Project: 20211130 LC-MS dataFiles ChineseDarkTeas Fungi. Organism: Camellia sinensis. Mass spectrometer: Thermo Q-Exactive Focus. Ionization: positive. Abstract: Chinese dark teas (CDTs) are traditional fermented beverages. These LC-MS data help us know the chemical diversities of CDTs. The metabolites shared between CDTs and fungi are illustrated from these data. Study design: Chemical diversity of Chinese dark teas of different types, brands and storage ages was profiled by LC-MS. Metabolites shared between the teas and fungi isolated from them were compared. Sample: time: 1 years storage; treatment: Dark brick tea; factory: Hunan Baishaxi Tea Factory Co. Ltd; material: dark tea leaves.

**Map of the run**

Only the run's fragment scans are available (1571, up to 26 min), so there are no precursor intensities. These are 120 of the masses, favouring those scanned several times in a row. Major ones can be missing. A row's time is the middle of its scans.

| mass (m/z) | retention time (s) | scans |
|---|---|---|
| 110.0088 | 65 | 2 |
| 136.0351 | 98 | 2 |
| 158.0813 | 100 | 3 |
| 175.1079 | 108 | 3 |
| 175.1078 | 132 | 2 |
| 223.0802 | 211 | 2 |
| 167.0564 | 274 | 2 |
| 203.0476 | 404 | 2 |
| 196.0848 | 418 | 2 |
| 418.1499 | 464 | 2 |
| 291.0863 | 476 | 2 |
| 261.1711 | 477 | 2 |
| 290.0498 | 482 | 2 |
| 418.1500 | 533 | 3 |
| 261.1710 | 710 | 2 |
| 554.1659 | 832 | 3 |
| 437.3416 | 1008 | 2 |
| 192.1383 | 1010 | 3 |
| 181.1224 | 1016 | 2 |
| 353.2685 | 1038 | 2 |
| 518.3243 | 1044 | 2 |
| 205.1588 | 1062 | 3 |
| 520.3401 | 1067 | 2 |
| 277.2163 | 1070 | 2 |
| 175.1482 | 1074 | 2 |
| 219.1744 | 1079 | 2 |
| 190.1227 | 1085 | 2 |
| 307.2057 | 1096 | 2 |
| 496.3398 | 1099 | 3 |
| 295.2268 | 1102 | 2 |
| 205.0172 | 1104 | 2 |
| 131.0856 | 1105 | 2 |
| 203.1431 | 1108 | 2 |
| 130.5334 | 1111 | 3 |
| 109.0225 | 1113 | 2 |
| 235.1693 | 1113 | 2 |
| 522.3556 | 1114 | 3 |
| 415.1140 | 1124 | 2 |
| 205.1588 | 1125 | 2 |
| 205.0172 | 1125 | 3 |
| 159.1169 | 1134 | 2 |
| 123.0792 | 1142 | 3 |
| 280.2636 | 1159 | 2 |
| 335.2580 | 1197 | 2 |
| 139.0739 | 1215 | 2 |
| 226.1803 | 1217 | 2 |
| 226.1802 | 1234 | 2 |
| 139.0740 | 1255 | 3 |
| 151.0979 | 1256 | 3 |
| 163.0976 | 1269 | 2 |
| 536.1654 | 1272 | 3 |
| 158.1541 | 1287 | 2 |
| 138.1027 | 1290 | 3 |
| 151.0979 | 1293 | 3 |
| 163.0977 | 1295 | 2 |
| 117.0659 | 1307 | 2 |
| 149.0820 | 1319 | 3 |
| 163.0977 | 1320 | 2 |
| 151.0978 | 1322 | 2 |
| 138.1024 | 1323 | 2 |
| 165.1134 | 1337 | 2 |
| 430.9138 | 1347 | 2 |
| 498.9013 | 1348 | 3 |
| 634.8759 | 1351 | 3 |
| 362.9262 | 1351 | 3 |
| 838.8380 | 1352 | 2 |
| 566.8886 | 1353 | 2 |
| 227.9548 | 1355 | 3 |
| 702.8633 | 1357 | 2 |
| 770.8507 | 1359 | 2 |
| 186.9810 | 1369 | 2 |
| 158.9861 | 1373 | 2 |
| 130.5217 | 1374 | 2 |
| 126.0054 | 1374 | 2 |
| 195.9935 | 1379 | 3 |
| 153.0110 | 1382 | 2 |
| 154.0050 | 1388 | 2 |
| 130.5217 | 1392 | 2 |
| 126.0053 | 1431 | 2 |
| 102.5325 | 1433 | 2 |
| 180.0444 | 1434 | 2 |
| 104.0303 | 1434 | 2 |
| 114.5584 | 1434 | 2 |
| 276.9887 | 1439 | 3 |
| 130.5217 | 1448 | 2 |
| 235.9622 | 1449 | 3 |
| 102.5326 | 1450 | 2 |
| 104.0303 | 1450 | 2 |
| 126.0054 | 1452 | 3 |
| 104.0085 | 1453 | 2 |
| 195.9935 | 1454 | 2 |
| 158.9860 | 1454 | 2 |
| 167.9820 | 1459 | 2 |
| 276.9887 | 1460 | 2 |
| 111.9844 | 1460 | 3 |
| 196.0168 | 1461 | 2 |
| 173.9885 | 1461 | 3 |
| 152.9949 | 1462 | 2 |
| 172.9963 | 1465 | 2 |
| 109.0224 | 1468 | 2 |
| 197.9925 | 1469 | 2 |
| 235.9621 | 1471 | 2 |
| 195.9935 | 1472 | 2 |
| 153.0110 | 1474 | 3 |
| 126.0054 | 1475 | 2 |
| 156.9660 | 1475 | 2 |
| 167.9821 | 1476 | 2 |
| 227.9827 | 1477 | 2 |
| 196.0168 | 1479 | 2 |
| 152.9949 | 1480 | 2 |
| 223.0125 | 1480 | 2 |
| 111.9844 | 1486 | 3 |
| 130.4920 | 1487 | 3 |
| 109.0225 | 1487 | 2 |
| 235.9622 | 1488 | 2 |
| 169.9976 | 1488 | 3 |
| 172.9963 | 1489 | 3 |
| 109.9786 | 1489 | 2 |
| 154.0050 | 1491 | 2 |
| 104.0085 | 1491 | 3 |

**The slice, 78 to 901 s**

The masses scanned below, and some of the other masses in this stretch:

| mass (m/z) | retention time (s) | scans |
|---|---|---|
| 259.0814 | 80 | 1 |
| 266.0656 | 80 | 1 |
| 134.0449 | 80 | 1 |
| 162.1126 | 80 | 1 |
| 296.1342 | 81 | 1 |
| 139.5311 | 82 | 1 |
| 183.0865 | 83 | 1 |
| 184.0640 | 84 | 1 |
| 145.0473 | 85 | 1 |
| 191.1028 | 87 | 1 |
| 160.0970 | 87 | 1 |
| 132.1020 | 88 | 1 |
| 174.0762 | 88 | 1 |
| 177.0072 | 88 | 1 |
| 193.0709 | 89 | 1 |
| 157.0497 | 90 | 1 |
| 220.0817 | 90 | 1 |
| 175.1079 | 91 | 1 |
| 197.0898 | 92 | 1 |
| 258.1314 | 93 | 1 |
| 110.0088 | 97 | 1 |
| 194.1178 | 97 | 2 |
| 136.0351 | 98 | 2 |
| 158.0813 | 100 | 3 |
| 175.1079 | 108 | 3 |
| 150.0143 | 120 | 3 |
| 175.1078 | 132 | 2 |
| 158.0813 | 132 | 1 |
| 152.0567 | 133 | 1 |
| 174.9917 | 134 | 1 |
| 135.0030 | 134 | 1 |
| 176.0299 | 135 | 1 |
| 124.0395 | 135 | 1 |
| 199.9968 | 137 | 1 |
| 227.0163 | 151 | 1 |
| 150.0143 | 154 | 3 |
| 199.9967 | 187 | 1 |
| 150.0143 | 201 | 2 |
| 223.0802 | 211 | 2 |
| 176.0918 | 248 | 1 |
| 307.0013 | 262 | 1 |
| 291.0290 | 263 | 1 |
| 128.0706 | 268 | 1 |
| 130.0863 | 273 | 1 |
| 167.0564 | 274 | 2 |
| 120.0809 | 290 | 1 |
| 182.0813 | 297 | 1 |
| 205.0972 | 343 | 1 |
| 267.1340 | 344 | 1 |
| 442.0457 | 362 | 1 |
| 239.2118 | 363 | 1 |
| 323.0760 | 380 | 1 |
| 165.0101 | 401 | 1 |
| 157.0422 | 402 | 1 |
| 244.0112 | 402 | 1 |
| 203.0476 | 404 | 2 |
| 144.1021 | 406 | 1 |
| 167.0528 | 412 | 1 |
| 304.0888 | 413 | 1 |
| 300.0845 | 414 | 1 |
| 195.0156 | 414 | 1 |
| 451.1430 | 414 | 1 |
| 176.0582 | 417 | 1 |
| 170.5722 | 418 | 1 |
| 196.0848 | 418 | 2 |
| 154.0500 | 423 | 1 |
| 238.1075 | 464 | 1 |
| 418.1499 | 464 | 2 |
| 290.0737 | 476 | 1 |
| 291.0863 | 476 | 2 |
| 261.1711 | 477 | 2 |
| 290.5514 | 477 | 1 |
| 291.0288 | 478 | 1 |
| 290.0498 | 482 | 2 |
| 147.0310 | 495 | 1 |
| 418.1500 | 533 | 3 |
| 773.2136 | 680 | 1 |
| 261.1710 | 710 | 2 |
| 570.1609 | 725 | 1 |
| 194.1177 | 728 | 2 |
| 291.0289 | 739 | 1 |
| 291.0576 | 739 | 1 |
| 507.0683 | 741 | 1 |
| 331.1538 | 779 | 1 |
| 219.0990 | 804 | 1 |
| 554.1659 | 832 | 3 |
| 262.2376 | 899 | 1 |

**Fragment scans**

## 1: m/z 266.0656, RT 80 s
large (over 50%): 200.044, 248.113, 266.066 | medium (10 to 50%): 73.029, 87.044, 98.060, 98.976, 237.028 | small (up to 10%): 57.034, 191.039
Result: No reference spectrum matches. Formula: undetermined. Low-mass fragments fit 98.060 C5H8NO+, 87.044 C4H7O2+, 73.029 C3H5O2+, 57.034 C3H5O+.

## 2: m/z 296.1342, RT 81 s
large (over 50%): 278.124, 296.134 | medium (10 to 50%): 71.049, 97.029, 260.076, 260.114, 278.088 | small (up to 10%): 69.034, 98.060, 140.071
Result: Ion formula probably C11H22NO8+. Another ion of the same compound would help confirm this.

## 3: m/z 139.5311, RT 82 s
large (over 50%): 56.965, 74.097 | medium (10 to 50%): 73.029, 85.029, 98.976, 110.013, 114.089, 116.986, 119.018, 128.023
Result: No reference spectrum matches. Formula: undetermined.

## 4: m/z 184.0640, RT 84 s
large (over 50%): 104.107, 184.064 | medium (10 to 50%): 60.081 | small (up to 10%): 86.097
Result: [M+H]+ of C5H13NO4S, probably choline sulfate, C[N+](C)(C)CCOS(=O)(=O)[O-].
Ranked candidates for C5H13NO4S [M+H]+:
  choline sulfate, C[N+](C)(C)CCOS(=O)(=O)[O-] 82%
  other 18%

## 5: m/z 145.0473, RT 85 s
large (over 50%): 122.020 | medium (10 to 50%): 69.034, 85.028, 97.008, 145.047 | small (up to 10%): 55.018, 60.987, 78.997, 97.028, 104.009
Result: The ion is C4H10NaO4+. Some main peaks are unassigned, so the spectrum may be mixed.

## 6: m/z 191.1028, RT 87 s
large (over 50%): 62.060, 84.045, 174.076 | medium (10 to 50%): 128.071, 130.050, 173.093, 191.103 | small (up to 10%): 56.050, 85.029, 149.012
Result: Tentatively n5-(2-hydroxyethyl)-l-glutamine, NC(CCC(=O)NCCO)C(=O)O (C7H14N2O4, [M+H]+).
Ranked candidates for C7H14N2O4 [M+H]+:
  n5-(2-hydroxyethyl)-l-glutamine, NC(CCC(=O)NCCO)C(=O)O 64%
  2-amino-5-(2-aminoethoxy)-5-oxopentanoic acid, NCCOC(=O)CCC(N)C(=O)O 12%
  other 24%

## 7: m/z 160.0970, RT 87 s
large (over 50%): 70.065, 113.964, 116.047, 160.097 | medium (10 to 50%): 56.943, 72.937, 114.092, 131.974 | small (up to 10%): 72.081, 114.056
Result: Likely formula C7H13NO3 ([M+H]+, ion C7H14NO3+).
Ranked candidates for C7H13NO3 [M+H]+:
  Medicanine, O=C(O)C1CCN1CCCO 42%
  1-(2-hydroxyethyl)pyrrolidine-2-carboxylic acid, O=C(O)C1CCCN1CCO 6%
  1-(1-hydroxyethyl)pyrrolidine-2-carboxylic acid, CC(O)N1CCCC1C(=O)O 5%
  other 47%

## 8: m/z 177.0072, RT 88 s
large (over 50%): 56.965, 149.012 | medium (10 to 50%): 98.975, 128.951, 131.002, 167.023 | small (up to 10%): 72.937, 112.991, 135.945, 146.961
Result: Reads as inorganic or metal-containing ion.

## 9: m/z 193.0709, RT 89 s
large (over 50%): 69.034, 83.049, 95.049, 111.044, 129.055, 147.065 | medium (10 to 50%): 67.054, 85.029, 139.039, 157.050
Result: [M+H]+ of Quinic acid (C7H12O6); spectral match. C1C(O)C(O)C(O)CC1(O)C(=O)O

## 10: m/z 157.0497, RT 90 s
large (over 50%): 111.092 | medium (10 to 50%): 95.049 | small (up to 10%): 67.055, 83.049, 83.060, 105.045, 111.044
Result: Elutes with scan 9, and together they fit one molecule, C7H12O6, as [M+H]+ there and [M+H-2H2O]+ here. That would make the ion C7H9O4+.

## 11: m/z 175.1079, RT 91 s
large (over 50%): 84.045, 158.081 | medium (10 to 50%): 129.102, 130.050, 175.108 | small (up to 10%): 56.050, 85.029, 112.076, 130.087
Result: [M+H]+ of C7H14N2O3, probably Theanine, CCNC(=O)CCC(N)C(=O)O.
Ranked candidates for C7H14N2O3 [M+H]+:
  Theanine, CCNC(=O)CCC(N)C(=O)O 88%
  other 12%

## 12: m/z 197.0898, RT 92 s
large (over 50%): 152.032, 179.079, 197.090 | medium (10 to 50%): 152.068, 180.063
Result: Elutes with scan 11, and together they fit one molecule, C7H14N2O3, as [M+H]+ there and [M+Na]+ here. [M+Na]+ of C7H14N2O3; probably Theanine, CCNC(=O)CCC(N)C(=O)O or a near isomer.
Ranked candidates for C7H14N2O3 [M+Na]+:
  Theanine, CCNC(=O)CCC(N)C(=O)O 45%
  other 55%

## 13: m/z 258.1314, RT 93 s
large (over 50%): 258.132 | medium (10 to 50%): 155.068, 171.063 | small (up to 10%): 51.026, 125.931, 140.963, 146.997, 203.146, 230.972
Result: Ion formula probably C10H21NNaO5+.

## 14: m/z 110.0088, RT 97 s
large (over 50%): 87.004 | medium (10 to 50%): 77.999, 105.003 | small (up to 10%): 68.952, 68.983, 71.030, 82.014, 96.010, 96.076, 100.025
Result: Probably not a sample metabolite as such: magnesium adduct ion, MgC3H4NO2+.

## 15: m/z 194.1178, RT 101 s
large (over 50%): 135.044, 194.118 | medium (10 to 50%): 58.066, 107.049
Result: Tentatively (4-carboxyphenyl)methyl-trimethylazanium, C[N+](C)(C)Cc1ccc(C(=O)O)cc1 or a related isomer (C11H16NO2, [M]+).
Ranked candidates for C11H16NO2 [M]+:
  (4-carboxyphenyl)methyl-trimethylazanium, C[N+](C)(C)Cc1ccc(C(=O)O)cc1 35%
  (3-carboxyphenyl)methyl-trimethylazanium, C[N+](C)(C)Cc1cccc(C(=O)O)c1 6%
  other 59%

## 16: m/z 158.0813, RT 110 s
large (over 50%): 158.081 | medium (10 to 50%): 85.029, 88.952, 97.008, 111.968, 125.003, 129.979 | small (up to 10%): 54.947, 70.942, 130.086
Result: The ion is C7H12NO3+. A better scan would help confirm this.

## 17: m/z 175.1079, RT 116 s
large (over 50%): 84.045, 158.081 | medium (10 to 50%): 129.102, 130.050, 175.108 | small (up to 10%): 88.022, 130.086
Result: [M+H]+ of C7H14N2O3, probably Theanine, CCNC(=O)CCC(N)C(=O)O. Class: Carboxylic acids and derivatives.
Ranked candidates for C7H14N2O3 [M+H]+:
  Theanine, CCNC(=O)CCC(N)C(=O)O 88%
  other 12%

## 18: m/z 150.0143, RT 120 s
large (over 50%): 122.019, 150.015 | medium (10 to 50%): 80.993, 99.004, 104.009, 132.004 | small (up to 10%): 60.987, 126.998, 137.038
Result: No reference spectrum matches. Formula: undetermined. Mass differences fit H2O to 132.004, CO to 122.019, CH2O2 to 104.009.

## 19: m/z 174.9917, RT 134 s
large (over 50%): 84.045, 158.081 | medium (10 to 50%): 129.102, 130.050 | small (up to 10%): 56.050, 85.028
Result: Probably not a sample metabolite as such: calcium adduct ion, CaC4H7O5+. A better scan would help confirm this.

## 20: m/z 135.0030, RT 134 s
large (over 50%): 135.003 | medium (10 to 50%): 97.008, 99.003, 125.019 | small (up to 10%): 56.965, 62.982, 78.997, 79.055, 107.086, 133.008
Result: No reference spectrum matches. Formula: undetermined.

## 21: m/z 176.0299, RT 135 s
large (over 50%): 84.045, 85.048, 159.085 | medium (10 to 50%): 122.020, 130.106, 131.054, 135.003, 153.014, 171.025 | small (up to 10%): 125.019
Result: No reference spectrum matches. Formula: undetermined.

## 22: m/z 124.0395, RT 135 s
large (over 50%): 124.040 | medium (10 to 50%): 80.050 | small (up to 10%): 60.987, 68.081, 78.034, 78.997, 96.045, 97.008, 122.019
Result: [M+H]+ of C6H5NO2, probably nicotinic acid, O=C(O)c1cccnc1.
Ranked candidates for C6H5NO2 [M+H]+:
  nicotinic acid, O=C(O)c1cccnc1 72%
  Isonicotinic acid, O=C(O)c1ccncc1 7%
  1,4-dihydrofuro[3,4-b]pyrrol-6-one, O=C1OCc2cc[nH]c21 3%
  other 18%

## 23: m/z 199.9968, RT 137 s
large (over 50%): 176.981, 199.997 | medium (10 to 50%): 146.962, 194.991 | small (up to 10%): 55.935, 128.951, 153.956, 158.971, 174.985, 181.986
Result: Reads as inorganic or metal-containing ion.

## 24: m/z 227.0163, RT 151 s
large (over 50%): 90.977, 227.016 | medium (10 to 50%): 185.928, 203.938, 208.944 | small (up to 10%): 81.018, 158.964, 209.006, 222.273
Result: Reads as inorganic or metal-containing ion.

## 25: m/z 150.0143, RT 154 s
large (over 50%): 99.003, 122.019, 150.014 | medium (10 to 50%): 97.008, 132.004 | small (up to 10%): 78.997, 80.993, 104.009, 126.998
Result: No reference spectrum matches. Formula: undetermined. Mass differences fit H2O to 132.004, CO to 122.019.

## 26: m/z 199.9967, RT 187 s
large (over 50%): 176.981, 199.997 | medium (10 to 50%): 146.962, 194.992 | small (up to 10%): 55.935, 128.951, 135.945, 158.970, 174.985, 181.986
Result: Reads as inorganic or metal-containing ion.

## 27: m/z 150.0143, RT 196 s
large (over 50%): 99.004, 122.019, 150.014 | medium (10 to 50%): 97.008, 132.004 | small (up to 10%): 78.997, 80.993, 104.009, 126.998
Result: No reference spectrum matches. Formula: undetermined. Mass differences fit H2O to 132.004, CO to 122.019.

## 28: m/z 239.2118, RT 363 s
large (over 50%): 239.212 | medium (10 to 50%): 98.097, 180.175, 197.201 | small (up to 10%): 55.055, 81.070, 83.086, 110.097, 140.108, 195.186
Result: Likely formula C14H26N2O ([M+H]+, ion C14H27N2O+).
Ranked candidates for C14H26N2O [M+H]+:
  CC(=O)N1CCC(CC2CCN(C)CC2)CC1 6%
  1-[4-(2-piperidin-4-ylethyl)piperidin-1-yl]ethanone, CC(=O)N1CCC(CCC2CCNCC2)CC1 4%
  other 90%

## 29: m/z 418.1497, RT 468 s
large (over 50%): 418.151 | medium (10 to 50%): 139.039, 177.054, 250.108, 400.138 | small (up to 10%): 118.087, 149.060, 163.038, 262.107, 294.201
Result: [M+H]+ of C21H23NO8; probably CCN1C(=O)CCC1c1c(O)cc(O)c2c1OC(c1cc(O)c(O)c(O)c1)C(O)C2 or a near isomer.
Ranked candidates for C21H23NO8 [M+H]+:
  CCN1C(=O)CCC1c1c(O)cc(O)c2c1OC(c1cc(O)c(O)c(O)c1)C(O)C2 36%
  other 64%

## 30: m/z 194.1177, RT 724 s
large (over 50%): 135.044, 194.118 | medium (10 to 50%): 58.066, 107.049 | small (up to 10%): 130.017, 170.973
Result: Likely formula C11H16NO2 ([M]+, ion C11H16NO2+).
Ranked candidates for C11H16NO2 [M]+:
  (4-carboxyphenyl)methyl-trimethylazanium, C[N+](C)(C)Cc1ccc(C(=O)O)cc1 52%
  (3-carboxyphenyl)methyl-trimethylazanium, C[N+](C)(C)Cc1cccc(C(=O)O)c1 6%
  other 42%

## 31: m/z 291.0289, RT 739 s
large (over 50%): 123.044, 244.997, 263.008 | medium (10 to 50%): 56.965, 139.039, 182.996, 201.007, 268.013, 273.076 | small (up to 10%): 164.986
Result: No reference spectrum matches. Formula: undetermined. Low-mass fragments fit 139.039 C7H7O3+, 123.044 C7H7O2+.

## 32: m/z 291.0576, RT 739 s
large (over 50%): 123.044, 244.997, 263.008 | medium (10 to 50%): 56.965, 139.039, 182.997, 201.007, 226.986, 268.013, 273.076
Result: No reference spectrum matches. Formula: undetermined. Low-mass fragments fit 139.039 C7H7O3+, 123.044 C7H7O2+.

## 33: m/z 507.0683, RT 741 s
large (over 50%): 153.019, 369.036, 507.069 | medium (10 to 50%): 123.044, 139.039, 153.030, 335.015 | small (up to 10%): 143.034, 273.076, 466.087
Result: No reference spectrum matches. Formula: undetermined. Low-mass fragments fit 153.030 C6H5N2O3+, 143.034 C6H7O4+, 139.039 C7H7O3+, 123.044 C7H7O2+.

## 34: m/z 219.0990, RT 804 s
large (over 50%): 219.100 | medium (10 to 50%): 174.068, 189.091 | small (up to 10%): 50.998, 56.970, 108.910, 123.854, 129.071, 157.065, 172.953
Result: The ion is C11H16NaO3+. Another ion of the same compound would help confirm this.

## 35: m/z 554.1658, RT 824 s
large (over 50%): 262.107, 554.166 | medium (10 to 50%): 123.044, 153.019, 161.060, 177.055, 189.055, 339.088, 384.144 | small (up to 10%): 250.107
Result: Tentatively Purines I-IV gallate, CCN1C(=O)CCC1c1c(O)cc(O)c2c1OC(c1ccc(O)c(O)c1)C(OC(=O)c1cc(O)c(O)c(O)c1)C2 (C28H27NO11, [M+H]+).
Ranked candidates for C28H27NO11 [M+H]+:
  Purines I-IV gallate, CCN1C(=O)CCC1c1c(O)cc(O)c2c1OC(c1ccc(O)c(O)c1)C(OC(=O)c1cc(O)c(O)c(O)c1)C2 60%
  other 40%

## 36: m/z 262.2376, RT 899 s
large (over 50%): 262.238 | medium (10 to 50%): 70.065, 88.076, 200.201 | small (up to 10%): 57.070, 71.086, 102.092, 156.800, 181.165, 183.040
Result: Tentatively 2-[2-(2-hydroxyethoxy)ethyl-octylamino]ethanol, CCCCCCCCN(CCO)CCOCCO (C14H31NO3, [M+H]+). Class: Organonitrogen compounds.
Ranked candidates for C14H31NO3 [M+H]+:
  2-[2-(2-hydroxyethoxy)ethyl-octylamino]ethanol, CCCCCCCCN(CCO)CCOCCO 68%
  other 32%

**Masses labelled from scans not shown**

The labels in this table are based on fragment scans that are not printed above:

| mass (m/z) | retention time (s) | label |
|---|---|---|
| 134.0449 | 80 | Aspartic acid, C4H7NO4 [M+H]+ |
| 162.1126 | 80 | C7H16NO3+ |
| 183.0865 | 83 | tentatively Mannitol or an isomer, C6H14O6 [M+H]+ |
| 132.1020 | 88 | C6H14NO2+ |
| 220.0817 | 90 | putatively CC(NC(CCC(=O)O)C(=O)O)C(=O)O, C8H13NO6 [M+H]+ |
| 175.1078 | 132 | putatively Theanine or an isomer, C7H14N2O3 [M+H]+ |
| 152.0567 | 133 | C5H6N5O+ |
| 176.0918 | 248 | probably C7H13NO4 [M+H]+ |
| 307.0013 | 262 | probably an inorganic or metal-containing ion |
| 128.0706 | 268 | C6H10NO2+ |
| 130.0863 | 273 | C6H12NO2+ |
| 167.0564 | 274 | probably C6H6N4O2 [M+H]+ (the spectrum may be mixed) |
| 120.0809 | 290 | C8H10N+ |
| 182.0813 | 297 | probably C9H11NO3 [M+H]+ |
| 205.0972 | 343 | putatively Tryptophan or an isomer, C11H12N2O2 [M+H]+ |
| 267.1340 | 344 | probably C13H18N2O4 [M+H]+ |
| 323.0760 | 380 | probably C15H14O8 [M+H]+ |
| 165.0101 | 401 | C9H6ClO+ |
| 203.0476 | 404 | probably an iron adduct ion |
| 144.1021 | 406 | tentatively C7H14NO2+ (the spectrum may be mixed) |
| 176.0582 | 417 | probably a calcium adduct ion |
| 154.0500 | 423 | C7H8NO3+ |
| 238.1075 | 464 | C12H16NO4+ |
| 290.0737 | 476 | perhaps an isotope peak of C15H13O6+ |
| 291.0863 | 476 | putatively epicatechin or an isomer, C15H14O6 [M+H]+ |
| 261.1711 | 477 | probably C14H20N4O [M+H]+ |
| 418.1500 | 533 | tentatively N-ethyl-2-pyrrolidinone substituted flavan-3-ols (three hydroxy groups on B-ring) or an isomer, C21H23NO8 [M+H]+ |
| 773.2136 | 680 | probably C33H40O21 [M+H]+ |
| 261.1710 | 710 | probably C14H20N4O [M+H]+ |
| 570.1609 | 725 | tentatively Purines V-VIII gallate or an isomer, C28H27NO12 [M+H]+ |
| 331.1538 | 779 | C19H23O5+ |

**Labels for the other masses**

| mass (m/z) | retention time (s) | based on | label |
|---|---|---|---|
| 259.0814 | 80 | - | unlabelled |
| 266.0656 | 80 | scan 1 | unlabelled |
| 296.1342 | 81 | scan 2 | tentatively C11H22NO8+ |
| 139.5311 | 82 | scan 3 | unlabelled |
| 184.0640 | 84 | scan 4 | likely choline sulfate, C5H13NO4S [M+H]+ |
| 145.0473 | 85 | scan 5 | probably C4H10NaO4+ (the spectrum may be mixed) |
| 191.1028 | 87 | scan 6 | tentatively n5-(2-hydroxyethyl)-l-glutamine, C7H14N2O4 [M+H]+ |
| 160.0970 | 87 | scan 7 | probably C7H13NO3 [M+H]+ |
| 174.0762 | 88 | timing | probably [M+H-NH3]+ of the molecule that gives 191.1028 (tentatively n5-(2-hydroxyethyl)-l-glutamine) |
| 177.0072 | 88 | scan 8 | probably an inorganic or metal-containing ion |
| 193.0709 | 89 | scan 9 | putatively Quinic acid, C7H12O6 [M+H]+ |
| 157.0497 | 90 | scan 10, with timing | probably [M+H-2H2O]+ of the molecule that gives 193.0709 (putatively Quinic acid) |
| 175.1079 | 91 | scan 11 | likely Theanine, C7H14N2O3 [M+H]+ |
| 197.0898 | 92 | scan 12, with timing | probably [M+Na]+ of the molecule that gives 175.1079 (likely Theanine) |
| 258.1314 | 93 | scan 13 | tentatively C10H21NNaO5+ |
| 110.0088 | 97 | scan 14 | probably a magnesium adduct ion |
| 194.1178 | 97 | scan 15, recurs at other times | tentatively (4-carboxyphenyl)methyl-trimethylazanium or an isomer, C11H16NO2 [M]+, usually a lab contaminant (perhaps background, or a peak's tail) |
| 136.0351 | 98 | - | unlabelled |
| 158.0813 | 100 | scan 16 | probably C7H12NO3+ |
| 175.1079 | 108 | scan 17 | likely Theanine, C7H14N2O3 [M+H]+ |
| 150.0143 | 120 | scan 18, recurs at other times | unlabelled (perhaps background, or a peak's tail) |
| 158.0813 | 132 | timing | probably [M+H-NH3]+ of the molecule that gives 175.1078 (putatively Theanine or an isomer) |
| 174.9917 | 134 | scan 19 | probably a calcium adduct ion |
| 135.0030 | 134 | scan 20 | unlabelled |
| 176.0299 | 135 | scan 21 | unlabelled |
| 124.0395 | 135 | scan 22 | likely nicotinic acid, C6H5NO2 [M+H]+ |
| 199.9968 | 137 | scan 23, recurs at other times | probably an inorganic or metal-containing ion (perhaps background, or a peak's tail) |
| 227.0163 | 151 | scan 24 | probably an inorganic or metal-containing ion |
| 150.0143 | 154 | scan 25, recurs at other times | unlabelled (perhaps background, or a peak's tail) |
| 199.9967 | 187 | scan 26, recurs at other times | probably an inorganic or metal-containing ion (perhaps background, or a peak's tail) |
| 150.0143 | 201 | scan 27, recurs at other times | unlabelled (perhaps background, or a peak's tail) |
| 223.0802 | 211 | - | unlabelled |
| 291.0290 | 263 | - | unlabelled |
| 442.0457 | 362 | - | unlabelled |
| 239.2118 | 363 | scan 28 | probably C14H26N2O [M+H]+ |
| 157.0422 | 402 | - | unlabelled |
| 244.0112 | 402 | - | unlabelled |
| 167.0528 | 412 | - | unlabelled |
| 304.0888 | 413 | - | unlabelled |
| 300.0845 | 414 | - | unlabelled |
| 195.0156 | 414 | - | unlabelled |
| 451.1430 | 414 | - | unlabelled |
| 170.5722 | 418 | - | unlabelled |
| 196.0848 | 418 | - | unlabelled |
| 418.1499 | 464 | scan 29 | likely CCN1C(=O)CCC1c1c(O)cc(O)c2c1OC(c1cc(O)c(O)c(O)c1)C(O)C2 or an isomer, C21H23NO8 [M+H]+ |
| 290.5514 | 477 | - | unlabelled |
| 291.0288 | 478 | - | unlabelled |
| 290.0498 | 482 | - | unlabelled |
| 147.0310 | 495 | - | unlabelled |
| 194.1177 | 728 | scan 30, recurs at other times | probably C11H16NO2 [M]+ (perhaps background, or a peak's tail) |
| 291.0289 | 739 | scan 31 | unlabelled |
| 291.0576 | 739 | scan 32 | unlabelled |
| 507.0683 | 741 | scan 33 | unlabelled |
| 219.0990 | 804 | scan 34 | probably C11H16NaO3+ |
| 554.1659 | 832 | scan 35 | tentatively Purines I-IV gallate, C28H27NO11 [M+H]+ |
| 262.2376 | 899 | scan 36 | tentatively 2-[2-(2-hydroxyethoxy)ethyl-octylamino]ethanol, C14H31NO3 [M+H]+, usually a lab contaminant |

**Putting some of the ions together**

- At 87 s, 2 masses probably come from one molecule, tentatively n5-(2-hydroxyethyl)-l-glutamine (C7H14N2O4): 191.1028 [M+H]+ and 174.0762 [M+H-NH3]+.
- At 89 s, 2 masses probably come from one molecule, putatively Quinic acid (C7H12O6): 193.0709 [M+H]+ and 157.0497 [M+H-2H2O]+.
- At 91 s, 2 masses probably come from one molecule, likely Theanine (C7H14N2O3): 175.1079 [M+H]+ and 197.0898 [M+Na]+.
- At 132 s, 2 masses probably come from one molecule, putatively Theanine or an isomer (C7H14N2O3): 175.1078 [M+H]+ and 158.0813 [M+H-NH3]+.